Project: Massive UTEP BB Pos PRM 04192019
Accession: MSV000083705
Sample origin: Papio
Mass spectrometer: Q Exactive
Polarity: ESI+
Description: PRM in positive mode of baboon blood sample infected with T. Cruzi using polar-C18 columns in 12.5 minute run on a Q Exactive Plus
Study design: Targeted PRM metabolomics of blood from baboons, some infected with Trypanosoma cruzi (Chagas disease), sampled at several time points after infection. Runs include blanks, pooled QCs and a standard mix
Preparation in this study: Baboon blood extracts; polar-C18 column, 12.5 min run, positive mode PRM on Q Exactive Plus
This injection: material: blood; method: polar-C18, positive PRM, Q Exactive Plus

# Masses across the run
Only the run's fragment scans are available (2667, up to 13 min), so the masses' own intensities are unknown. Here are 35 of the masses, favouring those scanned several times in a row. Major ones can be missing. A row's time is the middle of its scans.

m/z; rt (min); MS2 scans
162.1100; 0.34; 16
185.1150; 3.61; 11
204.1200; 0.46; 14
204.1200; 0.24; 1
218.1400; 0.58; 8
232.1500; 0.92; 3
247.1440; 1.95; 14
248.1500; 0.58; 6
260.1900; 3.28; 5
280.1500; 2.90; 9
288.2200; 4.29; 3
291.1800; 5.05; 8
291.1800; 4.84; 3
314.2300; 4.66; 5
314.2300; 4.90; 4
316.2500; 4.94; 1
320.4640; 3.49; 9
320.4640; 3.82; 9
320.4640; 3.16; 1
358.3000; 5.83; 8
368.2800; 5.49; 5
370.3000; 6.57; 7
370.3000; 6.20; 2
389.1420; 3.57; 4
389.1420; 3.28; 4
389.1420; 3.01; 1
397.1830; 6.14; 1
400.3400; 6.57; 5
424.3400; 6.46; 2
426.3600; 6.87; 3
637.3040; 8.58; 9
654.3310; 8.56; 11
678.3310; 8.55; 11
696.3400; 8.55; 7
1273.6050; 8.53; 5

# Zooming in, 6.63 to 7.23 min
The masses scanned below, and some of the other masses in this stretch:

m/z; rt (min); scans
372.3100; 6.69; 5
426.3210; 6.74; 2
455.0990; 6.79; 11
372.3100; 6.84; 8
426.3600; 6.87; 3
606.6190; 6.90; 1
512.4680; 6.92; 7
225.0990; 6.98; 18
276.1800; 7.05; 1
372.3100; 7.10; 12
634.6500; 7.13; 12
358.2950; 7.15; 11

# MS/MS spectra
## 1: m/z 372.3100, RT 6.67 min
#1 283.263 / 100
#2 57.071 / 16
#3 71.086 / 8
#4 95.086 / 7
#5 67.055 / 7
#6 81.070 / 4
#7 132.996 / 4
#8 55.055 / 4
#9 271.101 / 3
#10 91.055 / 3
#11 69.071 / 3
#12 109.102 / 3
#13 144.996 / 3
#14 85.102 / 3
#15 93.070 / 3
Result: Composition C21H42NO4+; not identified further. Estimated probability 0.98.
Peaks: 57.071 C4H9+; 67.055 C5H7+; 71.086 C5H11+; 81.070 C6H9+; 95.086 C7H11+; 283.263 C18H35O2+ (C3H7NO2 lost)

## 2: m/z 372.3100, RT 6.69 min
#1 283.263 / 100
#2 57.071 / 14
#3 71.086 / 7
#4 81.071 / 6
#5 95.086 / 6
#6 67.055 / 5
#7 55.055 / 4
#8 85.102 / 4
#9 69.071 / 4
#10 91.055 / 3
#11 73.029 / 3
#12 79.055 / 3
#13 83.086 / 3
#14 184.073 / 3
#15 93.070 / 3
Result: Composition C21H42NO4+; not identified further. Estimated probability 0.98.
Peaks: 55.055 C4H7+; 57.071 C4H9+; 67.055 C5H7+; 71.086 C5H11+; 81.071 C6H9+; 85.102 C6H13+; 95.086 C7H11+; 283.263 C18H35O2+ (C3H7NO2 lost)

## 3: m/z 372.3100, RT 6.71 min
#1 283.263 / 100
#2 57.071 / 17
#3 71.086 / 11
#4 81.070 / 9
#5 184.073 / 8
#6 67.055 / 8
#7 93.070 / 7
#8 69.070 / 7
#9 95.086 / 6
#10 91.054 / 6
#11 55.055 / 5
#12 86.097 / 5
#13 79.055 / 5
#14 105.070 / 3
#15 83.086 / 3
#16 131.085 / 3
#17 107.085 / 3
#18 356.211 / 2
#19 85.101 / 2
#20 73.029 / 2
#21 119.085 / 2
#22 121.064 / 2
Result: Composition C21H42NO4+; not identified further. Estimated probability 0.98.
Peaks: 55.055 C4H7+; 57.071 C4H9+; 67.055 C5H7+; 69.070 C5H9+; 71.086 C5H11+; 79.055 C6H7+; 81.070 C6H9+; 86.097 C5H12N+; 91.054 C7H7+; 93.070 C7H9+; 95.086 C7H11+; 283.263 C18H35O2+ (C3H7NO2 lost)

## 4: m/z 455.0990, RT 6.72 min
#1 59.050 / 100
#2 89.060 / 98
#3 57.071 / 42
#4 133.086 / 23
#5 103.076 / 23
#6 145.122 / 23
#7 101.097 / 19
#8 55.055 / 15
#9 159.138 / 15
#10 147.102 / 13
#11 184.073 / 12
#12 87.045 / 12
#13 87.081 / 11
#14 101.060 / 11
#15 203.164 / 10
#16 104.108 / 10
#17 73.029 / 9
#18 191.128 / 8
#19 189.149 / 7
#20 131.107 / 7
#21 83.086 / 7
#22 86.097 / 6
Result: Candidate ion formulas, none certain: C20H23O10S+, score 0.32. Fragments with one fitting formula: 104.108 C5H14NO+, 89.060 C4H9O2+, 87.045 C4H7O2+, 86.097 C5H12N+, 83.086 C6H11+, 73.029 C3H5O2+, 59.050 C3H7O+, 57.071 C4H9+, 55.055 C4H7+. Commonly read as 89.060 (polyethylene glycol unit), though other structures fit.

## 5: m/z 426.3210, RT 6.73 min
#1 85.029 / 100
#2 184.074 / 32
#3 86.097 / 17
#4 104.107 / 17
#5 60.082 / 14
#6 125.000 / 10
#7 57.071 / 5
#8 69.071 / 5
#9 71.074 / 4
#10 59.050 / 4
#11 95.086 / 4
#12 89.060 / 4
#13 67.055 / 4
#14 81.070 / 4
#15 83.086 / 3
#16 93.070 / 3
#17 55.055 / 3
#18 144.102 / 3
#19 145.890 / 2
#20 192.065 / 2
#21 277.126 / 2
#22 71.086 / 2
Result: Level 3: CAR 17:2;O | C24H43NO5 | [M+H]+.
Peaks: 57.071 C4H9+; 59.050 C3H7O+; 60.082 C3H10N+; 69.071 C5H9+; 85.029 C4H5O2+; 86.097 C5H12N+; 104.107 C5H14NO+

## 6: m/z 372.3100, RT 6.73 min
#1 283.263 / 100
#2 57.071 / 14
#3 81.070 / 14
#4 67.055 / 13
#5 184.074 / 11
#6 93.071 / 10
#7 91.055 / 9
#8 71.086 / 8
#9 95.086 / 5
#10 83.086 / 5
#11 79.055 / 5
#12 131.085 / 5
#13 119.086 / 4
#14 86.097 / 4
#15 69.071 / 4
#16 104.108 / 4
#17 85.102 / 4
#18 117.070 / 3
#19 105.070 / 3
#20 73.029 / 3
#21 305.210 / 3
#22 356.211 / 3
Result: Composition C21H42NO4+; not identified further. Estimated probability 0.98.
Peaks: 57.071 C4H9+; 67.055 C5H7+; 69.071 C5H9+; 71.086 C5H11+; 79.055 C6H7+; 81.070 C6H9+; 83.086 C6H11+; 86.097 C5H12N+; 91.055 C7H7+; 93.071 C7H9+; 95.086 C7H11+; 104.108 C5H14NO+; 119.086 C9H11+; 131.085 C10H11+; 283.263 C18H35O2+ (C3H7NO2 lost)

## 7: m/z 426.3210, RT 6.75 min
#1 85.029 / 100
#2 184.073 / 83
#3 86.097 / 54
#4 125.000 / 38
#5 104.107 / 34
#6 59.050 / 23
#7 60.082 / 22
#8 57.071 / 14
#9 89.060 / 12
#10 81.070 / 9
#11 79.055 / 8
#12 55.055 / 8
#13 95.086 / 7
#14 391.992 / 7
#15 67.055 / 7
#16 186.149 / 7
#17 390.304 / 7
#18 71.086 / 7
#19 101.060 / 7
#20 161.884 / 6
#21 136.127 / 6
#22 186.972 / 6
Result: Fragments are those of a acylcarnitine. Mass fits CAR 17:2;O, C24H43NO5, as [M+H]+. Only the carbons, unsaturation and extra oxygens of the chain are known.
Peaks: 55.055 C4H7+; 57.071 C4H9+; 59.050 C3H7O+; 60.082 C3H10N+; 67.055 C5H7+; 71.086 C5H11+; 79.055 C6H7+; 81.070 C6H9+; 85.029 C4H5O2+; 86.097 C5H12N+; 95.086 C7H11+; 101.060 C5H9O2+; 104.107 C5H14NO+; 186.149 C10H20NO2+; 390.304 C24H40NO3+ (2 H2O lost)

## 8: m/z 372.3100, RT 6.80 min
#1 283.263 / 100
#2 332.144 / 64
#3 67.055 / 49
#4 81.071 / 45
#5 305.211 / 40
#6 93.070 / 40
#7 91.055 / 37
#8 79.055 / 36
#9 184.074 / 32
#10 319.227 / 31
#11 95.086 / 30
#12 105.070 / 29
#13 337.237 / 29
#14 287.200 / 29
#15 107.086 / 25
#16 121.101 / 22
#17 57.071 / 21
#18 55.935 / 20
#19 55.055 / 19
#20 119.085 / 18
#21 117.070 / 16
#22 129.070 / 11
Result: Fragments with one fitting formula: 129.070 C10H9+, 117.070 C9H9+, 107.086 C8H11+, 105.070 C8H9+, 95.086 C7H11+, 93.070 C7H9+, 91.055 C7H7+, 81.071 C6H9+, 79.055 C6H7+, 67.055 C5H7+, 57.071 C4H9+, 55.055 C4H7+. Commonly read as 91.055 (benzyl or tropylium), though other structures fit.

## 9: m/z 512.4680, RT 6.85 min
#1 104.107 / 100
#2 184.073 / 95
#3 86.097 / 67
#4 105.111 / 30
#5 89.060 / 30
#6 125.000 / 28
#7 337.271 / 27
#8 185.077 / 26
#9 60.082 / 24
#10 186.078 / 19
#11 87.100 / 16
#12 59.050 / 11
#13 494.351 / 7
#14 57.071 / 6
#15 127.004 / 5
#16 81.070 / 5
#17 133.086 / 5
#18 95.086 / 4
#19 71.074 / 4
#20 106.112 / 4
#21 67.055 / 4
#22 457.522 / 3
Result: Fragments with one fitting formula: 104.107 C5H14NO+, 89.060 C4H9O2+, 86.097 C5H12N+, 81.070 C6H9+, 60.082 C3H10N+, 59.050 C3H7O+, 57.071 C4H9+. Commonly read as 104.107 (choline), 89.060 (polyethylene glycol unit), though other structures fit.

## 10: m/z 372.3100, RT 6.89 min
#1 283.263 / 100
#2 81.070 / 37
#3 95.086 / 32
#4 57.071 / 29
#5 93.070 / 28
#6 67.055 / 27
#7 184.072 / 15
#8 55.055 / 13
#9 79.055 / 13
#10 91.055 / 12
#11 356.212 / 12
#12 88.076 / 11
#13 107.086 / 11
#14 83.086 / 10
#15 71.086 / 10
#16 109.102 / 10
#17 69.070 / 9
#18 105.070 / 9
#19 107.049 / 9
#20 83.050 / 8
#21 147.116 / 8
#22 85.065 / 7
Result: Composition C21H42NO4+; not identified further. Estimated probability 0.98.
Peaks: 55.055 C4H7+; 57.071 C4H9+; 67.055 C5H7+; 69.070 C5H9+; 71.086 C5H11+; 79.055 C6H7+; 81.070 C6H9+; 83.050 C5H7O+; 83.086 C6H11+; 85.065 C5H9O+; 88.076 C4H10NO+; 91.055 C7H7+; 93.070 C7H9+; 95.086 C7H11+; 105.070 C8H9+; 107.049 C7H7O+; 107.086 C8H11+; 109.102 C8H13+; 283.263 C18H35O2+ (C3H7NO2 lost)

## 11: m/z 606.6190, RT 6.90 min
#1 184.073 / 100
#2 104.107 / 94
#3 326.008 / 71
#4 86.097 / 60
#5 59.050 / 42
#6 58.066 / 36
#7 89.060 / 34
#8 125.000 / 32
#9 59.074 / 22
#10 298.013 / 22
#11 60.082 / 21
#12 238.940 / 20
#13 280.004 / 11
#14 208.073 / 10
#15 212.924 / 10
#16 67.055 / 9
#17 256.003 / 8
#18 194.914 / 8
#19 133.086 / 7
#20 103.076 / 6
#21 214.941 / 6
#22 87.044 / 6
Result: Fragments with one fitting formula: 104.107 C5H14NO+, 89.060 C4H9O2+, 87.044 C4H7O2+, 86.097 C5H12N+, 67.055 C5H7+, 60.082 C3H10N+, 59.050 C3H7O+, 58.066 C3H8N+. Commonly read as 104.107 (choline), 89.060 (polyethylene glycol unit), though other structures fit.

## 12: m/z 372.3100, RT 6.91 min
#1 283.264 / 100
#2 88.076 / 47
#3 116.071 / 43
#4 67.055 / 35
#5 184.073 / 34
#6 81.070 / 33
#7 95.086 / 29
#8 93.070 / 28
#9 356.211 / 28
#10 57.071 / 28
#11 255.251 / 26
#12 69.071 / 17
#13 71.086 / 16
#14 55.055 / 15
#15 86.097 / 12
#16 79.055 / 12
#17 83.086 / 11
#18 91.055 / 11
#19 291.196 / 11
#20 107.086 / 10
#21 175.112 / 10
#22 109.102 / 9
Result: Precursor ion composition C21H42NO4+; no structure assigned.
Peaks: 55.055 C4H7+; 57.071 C4H9+; 67.055 C5H7+; 69.071 C5H9+; 71.086 C5H11+; 79.055 C6H7+; 81.070 C6H9+; 83.086 C6H11+; 86.097 C5H12N+; 88.076 C4H10NO+; 91.055 C7H7+; 93.070 C7H9+; 95.086 C7H11+; 107.086 C8H11+; 109.102 C8H13+; 116.071 C5H10NO2+; 175.112 C12H15O+; 283.264 C18H35O2+ (C3H7NO2 lost)

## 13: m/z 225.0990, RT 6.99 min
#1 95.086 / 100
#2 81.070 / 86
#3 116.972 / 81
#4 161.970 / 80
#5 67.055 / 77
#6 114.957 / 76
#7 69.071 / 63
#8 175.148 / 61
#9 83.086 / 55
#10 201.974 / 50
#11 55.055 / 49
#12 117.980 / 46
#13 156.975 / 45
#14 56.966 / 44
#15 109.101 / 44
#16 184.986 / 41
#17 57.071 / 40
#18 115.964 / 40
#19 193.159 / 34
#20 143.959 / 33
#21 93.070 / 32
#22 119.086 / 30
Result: Reads as inorganic or metal-containing ion. This scan alone may not settle the call. Estimated probability 0.78.

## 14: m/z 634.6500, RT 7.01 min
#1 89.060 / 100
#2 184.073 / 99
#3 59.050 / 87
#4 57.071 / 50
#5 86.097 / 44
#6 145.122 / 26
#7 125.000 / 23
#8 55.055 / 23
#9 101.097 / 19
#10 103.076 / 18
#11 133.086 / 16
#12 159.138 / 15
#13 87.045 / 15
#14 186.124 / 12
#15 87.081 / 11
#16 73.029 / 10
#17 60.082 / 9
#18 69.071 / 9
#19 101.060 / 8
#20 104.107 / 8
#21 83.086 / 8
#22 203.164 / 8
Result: Fragments with one fitting formula: 104.107 C5H14NO+, 89.060 C4H9O2+, 87.045 C4H7O2+, 86.097 C5H12N+, 83.086 C6H11+, 73.029 C3H5O2+, 69.071 C5H9+, 60.082 C3H10N+, 59.050 C3H7O+, 57.071 C4H9+, 55.055 C4H7+. Commonly read as 89.060 (polyethylene glycol unit), though other structures fit.

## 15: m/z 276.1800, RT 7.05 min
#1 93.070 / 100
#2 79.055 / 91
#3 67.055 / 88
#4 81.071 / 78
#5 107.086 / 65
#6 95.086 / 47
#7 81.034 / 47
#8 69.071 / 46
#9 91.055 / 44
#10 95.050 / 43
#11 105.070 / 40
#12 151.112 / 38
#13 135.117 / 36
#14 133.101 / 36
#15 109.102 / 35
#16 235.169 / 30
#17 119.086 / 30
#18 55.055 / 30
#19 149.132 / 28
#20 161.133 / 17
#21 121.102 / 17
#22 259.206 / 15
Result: Tentative composition C13H26NO5+. Estimated probability 0.81.
Peaks: 55.055 C4H7+; 67.055 C5H7+; 69.071 C5H9+; 79.055 C6H7+; 81.034 C5H5O+; 81.071 C6H9+; 91.055 C7H7+; 93.070 C7H9+; 95.050 C6H7O+; 95.086 C7H11+; 105.070 C8H9+; 107.086 C8H11+; 109.102 C8H13+; 119.086 C9H11+; 121.102 C9H13+; 133.101 C10H13+; 135.117 C10H15+; 149.132 C11H17+; 151.112 C10H15O+; 161.133 C12H17+

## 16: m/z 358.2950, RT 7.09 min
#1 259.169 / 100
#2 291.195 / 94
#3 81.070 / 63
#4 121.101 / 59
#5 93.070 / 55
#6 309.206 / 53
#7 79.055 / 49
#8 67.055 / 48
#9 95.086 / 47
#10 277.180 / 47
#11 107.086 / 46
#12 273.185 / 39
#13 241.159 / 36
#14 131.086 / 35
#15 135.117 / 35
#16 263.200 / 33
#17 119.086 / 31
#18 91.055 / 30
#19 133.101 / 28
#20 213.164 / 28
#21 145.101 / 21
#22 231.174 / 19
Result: Tentative composition C20H40NO4+. This scan alone may not settle the call. Estimated probability 0.82.
Peaks: 67.055 C5H7+; 79.055 C6H7+; 81.070 C6H9+; 91.055 C7H7+; 93.070 C7H9+; 95.086 C7H11+; 107.086 C8H11+; 119.086 C9H11+; 121.101 C9H13+; 131.086 C10H11+; 133.101 C10H13+; 135.117 C10H15+; 145.101 C11H13+; 263.200 C17H27O2+

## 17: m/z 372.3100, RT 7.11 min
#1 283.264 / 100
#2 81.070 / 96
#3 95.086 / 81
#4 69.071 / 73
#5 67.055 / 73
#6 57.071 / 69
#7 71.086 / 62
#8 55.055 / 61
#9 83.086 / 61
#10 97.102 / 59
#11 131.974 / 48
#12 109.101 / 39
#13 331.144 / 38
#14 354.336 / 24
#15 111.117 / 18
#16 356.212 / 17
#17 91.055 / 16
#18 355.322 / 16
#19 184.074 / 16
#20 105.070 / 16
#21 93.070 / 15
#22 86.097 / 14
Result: Composition C21H42NO4+; not identified further. Estimated probability 0.96.
Peaks: 55.055 C4H7+; 57.071 C4H9+; 67.055 C5H7+; 69.071 C5H9+; 71.086 C5H11+; 81.070 C6H9+; 83.086 C6H11+; 86.097 C5H12N+; 91.055 C7H7+; 93.070 C7H9+; 95.086 C7H11+; 97.102 C7H13+; 105.070 C8H9+; 109.101 C8H13+; 111.117 C8H15+; 283.264 C18H35O2+ (C3H7NO2 lost)

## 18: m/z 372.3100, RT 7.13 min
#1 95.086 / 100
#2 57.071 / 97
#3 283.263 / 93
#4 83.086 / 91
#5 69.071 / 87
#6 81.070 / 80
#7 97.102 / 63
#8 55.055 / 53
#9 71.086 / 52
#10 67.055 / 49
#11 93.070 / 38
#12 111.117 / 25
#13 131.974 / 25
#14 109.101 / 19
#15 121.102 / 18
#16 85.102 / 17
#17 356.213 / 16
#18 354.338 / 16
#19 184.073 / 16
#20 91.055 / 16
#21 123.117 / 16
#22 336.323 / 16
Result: Composition C21H42NO4+; not identified further. Estimated probability 0.96.
Peaks: 55.055 C4H7+; 57.071 C4H9+; 67.055 C5H7+; 69.071 C5H9+; 71.086 C5H11+; 81.070 C6H9+; 83.086 C6H11+; 85.102 C6H13+; 91.055 C7H7+; 93.070 C7H9+; 95.086 C7H11+; 97.102 C7H13+; 109.101 C8H13+; 111.117 C8H15+; 121.102 C9H13+; 123.117 C9H15+; 283.263 C18H35O2+ (C3H7NO2 lost)

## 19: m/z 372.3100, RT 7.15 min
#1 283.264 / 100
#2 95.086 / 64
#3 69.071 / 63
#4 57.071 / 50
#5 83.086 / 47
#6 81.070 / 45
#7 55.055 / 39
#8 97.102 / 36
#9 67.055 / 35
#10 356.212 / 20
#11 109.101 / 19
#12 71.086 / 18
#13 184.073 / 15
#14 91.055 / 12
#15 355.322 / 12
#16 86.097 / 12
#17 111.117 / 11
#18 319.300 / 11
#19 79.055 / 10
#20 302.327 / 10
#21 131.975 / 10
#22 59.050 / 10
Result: Composition C21H42NO4+; not identified further. Estimated probability 0.98.
Peaks: 55.055 C4H7+; 57.071 C4H9+; 59.050 C3H7O+; 67.055 C5H7+; 69.071 C5H9+; 71.086 C5H11+; 79.055 C6H7+; 81.070 C6H9+; 83.086 C6H11+; 86.097 C5H12N+; 91.055 C7H7+; 95.086 C7H11+; 97.102 C7H13+; 109.101 C8H13+; 111.117 C8H15+; 283.264 C18H35O2+ (C3H7NO2 lost)

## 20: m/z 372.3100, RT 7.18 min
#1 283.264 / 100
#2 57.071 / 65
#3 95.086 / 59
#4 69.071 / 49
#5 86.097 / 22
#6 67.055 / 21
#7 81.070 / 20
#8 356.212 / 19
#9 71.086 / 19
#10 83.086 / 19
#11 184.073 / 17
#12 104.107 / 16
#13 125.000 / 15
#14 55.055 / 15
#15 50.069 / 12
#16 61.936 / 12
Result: Composition C21H42NO4+; not identified further. Estimated probability 0.98.
Peaks: 55.055 C4H7+; 57.071 C4H9+; 67.055 C5H7+; 69.071 C5H9+; 71.086 C5H11+; 81.070 C6H9+; 83.086 C6H11+; 86.097 C5H12N+; 95.086 C7H11+; 104.107 C5H14NO+; 283.264 C18H35O2+ (C3H7NO2 lost)

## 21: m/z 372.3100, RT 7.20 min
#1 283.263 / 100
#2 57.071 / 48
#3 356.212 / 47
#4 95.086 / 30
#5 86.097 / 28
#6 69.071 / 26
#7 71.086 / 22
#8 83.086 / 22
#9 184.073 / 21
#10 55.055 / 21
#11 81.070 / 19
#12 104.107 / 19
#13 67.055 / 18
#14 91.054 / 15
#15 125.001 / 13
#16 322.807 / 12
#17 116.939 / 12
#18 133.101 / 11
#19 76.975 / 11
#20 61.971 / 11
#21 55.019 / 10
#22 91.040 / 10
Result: Composition C21H42NO4+; not identified further. Estimated probability 0.98.
Peaks: 55.019 C3H3O+; 55.055 C4H7+; 57.071 C4H9+; 67.055 C5H7+; 69.071 C5H9+; 71.086 C5H11+; 81.070 C6H9+; 83.086 C6H11+; 86.097 C5H12N+; 91.040 C3H7O3+; 91.054 C7H7+; 95.086 C7H11+; 104.107 C5H14NO+; 133.101 C10H13+; 283.263 C18H35O2+ (C3H7NO2 lost)

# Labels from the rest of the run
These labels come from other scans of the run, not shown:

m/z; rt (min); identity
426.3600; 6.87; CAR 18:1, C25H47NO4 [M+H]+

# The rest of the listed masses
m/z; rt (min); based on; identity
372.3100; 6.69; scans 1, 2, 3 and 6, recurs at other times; C21H42NO4+ (perhaps background, or a peak's tail)
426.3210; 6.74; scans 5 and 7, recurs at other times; CAR 17:2;O, C24H43NO5 [M+H]+ (perhaps background, or a peak's tail)
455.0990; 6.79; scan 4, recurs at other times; unlabelled (perhaps background, or a peak's tail)
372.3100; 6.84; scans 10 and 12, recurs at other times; C21H42NO4+ (perhaps background, or a peak's tail)
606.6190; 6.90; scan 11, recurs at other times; unlabelled (perhaps background, or a peak's tail)
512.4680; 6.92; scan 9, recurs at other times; unlabelled (perhaps background, or a peak's tail)
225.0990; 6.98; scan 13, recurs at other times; probably an inorganic or metal-containing ion (perhaps background, or a peak's tail)
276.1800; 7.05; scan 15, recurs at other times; tentatively C13H26NO5+ (perhaps background, or a peak's tail)
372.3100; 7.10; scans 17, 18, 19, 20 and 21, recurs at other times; C21H42NO4+ (perhaps background, or a peak's tail)
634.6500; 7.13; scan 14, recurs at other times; unlabelled (perhaps background, or a peak's tail)
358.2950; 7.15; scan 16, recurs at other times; tentatively C20H40NO4+ (perhaps background, or a peak's tail)